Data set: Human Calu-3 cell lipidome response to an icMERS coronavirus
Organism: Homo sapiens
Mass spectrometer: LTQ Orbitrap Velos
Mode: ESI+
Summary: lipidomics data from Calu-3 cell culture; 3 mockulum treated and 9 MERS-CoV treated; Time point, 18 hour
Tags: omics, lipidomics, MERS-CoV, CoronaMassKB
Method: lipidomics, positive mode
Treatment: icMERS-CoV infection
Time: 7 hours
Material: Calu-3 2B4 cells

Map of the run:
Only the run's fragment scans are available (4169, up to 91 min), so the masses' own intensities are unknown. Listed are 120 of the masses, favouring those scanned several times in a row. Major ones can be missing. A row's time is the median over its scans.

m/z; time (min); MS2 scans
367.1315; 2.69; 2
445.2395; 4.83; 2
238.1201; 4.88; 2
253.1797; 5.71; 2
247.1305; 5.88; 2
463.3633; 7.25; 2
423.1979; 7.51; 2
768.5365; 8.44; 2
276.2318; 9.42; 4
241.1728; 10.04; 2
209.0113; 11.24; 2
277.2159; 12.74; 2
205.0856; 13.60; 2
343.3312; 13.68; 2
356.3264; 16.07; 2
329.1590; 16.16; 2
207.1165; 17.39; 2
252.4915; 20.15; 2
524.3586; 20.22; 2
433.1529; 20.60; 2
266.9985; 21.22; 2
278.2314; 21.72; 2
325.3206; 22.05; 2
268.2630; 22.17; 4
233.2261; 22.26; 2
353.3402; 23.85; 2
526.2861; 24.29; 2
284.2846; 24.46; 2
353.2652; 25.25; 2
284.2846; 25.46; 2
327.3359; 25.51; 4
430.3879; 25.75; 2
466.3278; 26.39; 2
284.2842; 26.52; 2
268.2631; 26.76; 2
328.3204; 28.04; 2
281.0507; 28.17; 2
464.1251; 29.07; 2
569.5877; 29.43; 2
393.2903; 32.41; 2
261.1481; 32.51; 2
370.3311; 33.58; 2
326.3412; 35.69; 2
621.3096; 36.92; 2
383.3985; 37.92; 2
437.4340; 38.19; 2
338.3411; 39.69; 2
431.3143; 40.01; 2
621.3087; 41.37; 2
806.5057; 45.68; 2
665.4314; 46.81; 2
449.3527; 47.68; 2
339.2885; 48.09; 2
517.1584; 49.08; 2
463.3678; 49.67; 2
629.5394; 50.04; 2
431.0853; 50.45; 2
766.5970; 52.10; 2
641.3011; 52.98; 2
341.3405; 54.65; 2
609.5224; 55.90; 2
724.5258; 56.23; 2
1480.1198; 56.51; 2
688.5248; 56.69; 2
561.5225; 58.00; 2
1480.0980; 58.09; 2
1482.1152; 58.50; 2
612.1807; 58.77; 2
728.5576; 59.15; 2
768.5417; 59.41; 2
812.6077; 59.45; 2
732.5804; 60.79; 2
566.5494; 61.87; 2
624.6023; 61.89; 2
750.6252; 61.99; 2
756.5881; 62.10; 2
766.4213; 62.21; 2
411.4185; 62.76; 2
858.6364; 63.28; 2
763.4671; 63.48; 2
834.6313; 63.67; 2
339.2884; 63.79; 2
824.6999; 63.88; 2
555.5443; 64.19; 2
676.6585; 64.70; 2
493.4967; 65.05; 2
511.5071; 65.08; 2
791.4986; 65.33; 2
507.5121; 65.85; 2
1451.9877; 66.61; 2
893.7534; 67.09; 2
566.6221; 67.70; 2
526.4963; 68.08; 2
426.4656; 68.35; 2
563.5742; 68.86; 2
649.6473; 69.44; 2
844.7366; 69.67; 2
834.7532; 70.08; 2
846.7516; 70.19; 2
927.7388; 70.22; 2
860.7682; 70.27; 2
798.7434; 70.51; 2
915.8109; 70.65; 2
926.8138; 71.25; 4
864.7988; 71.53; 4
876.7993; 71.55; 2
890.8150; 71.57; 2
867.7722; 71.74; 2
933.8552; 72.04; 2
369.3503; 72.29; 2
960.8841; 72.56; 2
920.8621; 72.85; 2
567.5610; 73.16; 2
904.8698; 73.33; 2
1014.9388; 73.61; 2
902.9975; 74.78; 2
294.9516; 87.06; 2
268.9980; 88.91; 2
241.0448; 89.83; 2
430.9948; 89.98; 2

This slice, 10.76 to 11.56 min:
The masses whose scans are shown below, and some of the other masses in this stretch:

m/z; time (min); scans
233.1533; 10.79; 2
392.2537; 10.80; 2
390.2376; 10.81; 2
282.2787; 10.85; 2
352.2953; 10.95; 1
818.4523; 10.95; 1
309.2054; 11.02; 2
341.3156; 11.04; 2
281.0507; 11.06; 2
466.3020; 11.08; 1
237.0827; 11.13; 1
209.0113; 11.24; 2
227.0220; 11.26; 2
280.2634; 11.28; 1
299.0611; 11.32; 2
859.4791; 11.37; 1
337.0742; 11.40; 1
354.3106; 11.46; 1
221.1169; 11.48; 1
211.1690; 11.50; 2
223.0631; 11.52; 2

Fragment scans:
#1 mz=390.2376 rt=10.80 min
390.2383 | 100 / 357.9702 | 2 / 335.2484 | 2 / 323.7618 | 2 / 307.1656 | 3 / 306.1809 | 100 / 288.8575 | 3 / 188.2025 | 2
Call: Tentative composition C21H32N3O4+.
Assigned peaks:
- 390.2383 precursor
- 306.1809 C16H24N3O3+ loss of C5H8O

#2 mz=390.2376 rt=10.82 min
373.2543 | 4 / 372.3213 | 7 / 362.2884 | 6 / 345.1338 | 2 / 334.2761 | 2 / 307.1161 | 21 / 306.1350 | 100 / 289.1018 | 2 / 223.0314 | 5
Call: Ion formula C21H32N3O4+; adduct and structure open. A better scan would help confirm this. Some main peaks are unassigned, so the spectrum may be mixed.

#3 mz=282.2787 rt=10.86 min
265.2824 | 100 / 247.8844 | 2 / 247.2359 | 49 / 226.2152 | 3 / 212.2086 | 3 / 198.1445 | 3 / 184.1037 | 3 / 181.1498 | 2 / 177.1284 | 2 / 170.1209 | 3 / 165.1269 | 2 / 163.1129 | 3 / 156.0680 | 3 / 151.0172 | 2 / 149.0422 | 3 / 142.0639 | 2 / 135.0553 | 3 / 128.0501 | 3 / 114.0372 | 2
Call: Ion formula C18H36NO+; adduct and structure open. A better scan would help confirm this. Some main peaks are unassigned, so the spectrum may be mixed.

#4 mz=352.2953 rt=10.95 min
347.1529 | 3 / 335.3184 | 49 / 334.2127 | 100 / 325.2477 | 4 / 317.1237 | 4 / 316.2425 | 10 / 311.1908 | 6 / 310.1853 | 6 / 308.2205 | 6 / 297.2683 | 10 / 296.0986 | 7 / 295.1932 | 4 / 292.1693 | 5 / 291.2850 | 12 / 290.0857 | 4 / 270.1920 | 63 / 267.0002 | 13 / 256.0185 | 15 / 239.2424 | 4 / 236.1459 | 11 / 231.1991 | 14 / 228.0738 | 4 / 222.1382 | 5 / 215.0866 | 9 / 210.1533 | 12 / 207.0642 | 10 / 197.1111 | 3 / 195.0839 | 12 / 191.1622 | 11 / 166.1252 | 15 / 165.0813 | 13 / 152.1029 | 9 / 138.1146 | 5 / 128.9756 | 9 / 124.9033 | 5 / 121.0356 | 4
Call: Tentative composition C20H38N3O2+. A better scan would help confirm this.

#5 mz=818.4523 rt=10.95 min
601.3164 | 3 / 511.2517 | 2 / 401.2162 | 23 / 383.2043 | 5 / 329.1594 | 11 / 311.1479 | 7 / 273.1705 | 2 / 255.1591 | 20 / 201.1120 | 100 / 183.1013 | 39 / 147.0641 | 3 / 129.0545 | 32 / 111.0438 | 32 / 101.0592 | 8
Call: [M+NH4]+ of C40H64O16; best candidate, uncertain: O=C1CCCCC(=O)OCCCCOC(=O)CCCCC(=O)OCCCCOC(=O)CCCCC(=O)OCCCCOC(=O)CCCCC(=O)OCCCCO1.
Candidates for C40H64O16 [M+NH4]+, with the chance of each:
- O=C1CCCCC(=O)OCCCCOC(=O)CCCCC(=O)OCCCCOC(=O)CCCCC(=O)OCCCCOC(=O)CCCCC(=O)OCCCCO1 61%
- none of these 39%
Assigned peaks:
- 401.2162 C20H33O8+
- 383.2043 C20H31O7+
- 329.1594 C16H25O7+
- 311.1479 C16H23O6+
- 255.1591 C14H23O4+
- 201.1120 C10H17O4+
- 183.1013 C10H15O3+
- 129.0545 C6H9O3+
- 111.0438 C6H7O2+
- 101.0592 C5H9O2+

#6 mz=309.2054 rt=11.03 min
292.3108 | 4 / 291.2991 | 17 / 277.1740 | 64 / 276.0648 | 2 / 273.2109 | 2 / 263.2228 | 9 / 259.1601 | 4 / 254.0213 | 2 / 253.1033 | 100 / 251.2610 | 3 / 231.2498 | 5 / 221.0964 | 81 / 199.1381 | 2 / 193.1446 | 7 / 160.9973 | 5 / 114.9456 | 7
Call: Ion formula C18H29O4+; adduct and structure open. A better scan would help confirm this. Some main peaks are unassigned, so the spectrum may be mixed.

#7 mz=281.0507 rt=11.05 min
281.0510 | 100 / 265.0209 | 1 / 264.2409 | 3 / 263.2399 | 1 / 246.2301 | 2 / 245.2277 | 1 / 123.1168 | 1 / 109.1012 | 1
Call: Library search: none. Formula: undetermined.

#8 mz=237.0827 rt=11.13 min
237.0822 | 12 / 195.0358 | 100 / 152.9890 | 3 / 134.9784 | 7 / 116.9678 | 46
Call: Likely inorganic or metal-containing ion.

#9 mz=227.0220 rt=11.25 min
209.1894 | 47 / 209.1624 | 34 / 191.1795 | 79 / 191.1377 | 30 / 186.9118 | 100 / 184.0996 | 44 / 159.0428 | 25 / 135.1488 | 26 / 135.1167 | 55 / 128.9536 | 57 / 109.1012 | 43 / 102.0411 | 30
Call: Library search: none. Formula: undetermined.

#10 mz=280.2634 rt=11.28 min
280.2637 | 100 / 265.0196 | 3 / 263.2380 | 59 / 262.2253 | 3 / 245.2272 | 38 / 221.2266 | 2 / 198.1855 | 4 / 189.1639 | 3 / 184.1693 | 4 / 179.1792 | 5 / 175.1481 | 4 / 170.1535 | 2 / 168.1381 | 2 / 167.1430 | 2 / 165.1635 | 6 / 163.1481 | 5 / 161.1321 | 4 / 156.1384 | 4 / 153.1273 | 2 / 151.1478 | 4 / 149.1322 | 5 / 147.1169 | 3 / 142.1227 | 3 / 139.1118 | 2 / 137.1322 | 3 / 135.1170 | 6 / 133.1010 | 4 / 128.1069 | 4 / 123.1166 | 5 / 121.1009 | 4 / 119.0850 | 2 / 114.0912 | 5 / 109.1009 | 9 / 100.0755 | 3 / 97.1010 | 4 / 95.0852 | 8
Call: Ion formula C18H34NO+; adduct and structure open. Class: Fatty Acyls.
Assigned peaks:
- 280.2637 precursor
- 245.2272 C18H29+ loss of H2O + NH3
- 221.2266 C16H29+ loss of C2H5NO
- 198.1855 C12H24NO+ loss of C6H10
- 184.1693 C11H22NO+ loss of C7H12
- 179.1792 C13H23+
- 165.1635 C12H21+
- 163.1481 C12H19+
- 156.1384 C9H18NO+
- 151.1478 C11H19+
- 149.1322 C11H17+
- 147.1169 C11H15+
- 142.1227 C8H16NO+
- 139.1118 C9H15O+
- 137.1322 C10H17+
- 135.1170 C10H15+
- 133.1010 C10H13+
- 128.1069 C7H14NO+
- 123.1166 C9H15+
- 121.1009 C9H13+
- 114.0912 C6H12NO+
- 109.1009 C8H13+
- 100.0755 C5H10NO+
- 97.1010 C7H13+
- 95.0852 C7H11+

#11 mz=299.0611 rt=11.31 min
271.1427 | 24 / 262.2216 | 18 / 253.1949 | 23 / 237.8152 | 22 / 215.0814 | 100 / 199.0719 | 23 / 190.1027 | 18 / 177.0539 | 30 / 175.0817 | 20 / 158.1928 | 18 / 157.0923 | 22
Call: Tentative composition C12H16N2O3PS+.

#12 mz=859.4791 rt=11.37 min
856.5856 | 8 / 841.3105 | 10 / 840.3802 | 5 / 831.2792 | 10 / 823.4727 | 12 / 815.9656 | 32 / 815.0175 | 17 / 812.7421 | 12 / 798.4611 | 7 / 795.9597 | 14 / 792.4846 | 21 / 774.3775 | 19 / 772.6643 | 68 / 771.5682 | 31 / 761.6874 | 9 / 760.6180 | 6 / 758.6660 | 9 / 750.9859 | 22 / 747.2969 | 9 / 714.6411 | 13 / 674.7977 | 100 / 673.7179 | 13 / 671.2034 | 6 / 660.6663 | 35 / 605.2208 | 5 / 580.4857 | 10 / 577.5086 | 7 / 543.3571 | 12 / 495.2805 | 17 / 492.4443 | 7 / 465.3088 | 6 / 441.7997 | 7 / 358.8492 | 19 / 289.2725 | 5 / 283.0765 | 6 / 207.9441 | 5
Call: Tentative composition C42H71N2O16+. Another ion of the same compound would help confirm this. Some main peaks are unassigned, so the spectrum may be mixed.

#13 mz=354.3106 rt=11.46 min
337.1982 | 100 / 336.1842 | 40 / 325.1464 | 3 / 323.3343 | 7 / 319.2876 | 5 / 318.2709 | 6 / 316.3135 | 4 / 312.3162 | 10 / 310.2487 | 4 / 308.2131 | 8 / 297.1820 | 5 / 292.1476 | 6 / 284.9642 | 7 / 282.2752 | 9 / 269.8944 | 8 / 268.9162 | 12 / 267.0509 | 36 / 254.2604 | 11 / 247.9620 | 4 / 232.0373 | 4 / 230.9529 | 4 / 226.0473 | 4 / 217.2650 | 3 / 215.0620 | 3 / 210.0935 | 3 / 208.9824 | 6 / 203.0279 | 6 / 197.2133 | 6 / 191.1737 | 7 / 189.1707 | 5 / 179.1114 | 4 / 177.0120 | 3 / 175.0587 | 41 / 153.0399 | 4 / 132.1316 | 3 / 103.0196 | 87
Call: Likely siloxane background ion. A better scan would help confirm this.

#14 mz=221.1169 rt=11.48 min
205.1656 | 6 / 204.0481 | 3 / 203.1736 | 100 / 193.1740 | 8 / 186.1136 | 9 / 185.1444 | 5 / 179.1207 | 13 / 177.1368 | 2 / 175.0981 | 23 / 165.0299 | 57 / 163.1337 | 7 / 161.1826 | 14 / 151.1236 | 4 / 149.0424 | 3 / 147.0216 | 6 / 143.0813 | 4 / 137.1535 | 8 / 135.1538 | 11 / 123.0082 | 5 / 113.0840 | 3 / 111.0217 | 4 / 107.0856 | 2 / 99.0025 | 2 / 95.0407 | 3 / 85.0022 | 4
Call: Ion formula C13H17O3+; adduct and structure open. A better scan would help confirm this.

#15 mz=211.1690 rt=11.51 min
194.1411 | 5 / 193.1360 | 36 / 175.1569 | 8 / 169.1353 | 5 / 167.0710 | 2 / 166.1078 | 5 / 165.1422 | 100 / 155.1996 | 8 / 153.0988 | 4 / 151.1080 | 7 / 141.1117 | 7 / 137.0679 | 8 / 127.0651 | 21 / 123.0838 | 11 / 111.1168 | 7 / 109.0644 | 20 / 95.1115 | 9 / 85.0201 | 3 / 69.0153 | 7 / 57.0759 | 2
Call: Ion formula C13H23O2+; adduct and structure open. A better scan would help confirm this. Some main peaks are unassigned, so the spectrum may be mixed.

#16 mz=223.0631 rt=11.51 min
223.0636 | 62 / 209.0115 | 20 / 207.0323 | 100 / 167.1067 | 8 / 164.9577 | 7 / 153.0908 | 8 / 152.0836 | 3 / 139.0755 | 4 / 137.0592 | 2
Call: Likely siloxane background ion.

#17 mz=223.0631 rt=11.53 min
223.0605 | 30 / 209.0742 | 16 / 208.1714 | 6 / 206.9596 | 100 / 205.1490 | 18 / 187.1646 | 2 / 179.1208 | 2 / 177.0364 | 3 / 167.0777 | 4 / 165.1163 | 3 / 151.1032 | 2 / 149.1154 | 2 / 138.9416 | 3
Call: Likely siloxane background ion. A better scan would help confirm this.

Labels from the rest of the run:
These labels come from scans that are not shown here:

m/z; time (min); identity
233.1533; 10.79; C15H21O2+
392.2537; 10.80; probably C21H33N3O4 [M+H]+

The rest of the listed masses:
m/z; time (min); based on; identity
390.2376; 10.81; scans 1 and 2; tentatively C21H32N3O4+
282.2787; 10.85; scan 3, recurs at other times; probably C18H36NO+ (the spectrum may be mixed) (perhaps background, or a peak's tail)
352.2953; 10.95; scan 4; tentatively C20H38N3O2+
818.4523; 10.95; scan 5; tentatively O=C1CCCCC(=O)OCCCCOC(=O)CCCCC(=O)OCCCCOC(=O)CCCCC(=O)OCCCCOC(=O)CCCCC(=O)OCCCCO1, C40H64O16 [M+NH4]+, usually a lab contaminant
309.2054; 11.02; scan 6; probably C18H29O4+ (the spectrum may be mixed)
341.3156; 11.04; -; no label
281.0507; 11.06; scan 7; no label
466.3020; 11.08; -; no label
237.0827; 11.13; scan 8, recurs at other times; probably an inorganic or metal-containing ion (perhaps background, or a peak's tail)
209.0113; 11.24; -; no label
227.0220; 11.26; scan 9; no label
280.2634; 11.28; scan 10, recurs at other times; C18H34NO+ (perhaps background, or a peak's tail)
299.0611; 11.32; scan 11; tentatively C12H16N2O3PS+
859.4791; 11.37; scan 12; tentatively C42H71N2O16+ (the spectrum may be mixed)
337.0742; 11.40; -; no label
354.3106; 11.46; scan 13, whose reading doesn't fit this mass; no label
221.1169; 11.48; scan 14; probably C13H17O3+
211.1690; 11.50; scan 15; probably C13H23O2+ (the spectrum may be mixed)
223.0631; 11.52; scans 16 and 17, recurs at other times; probably a siloxane background ion (perhaps background, or a peak's tail)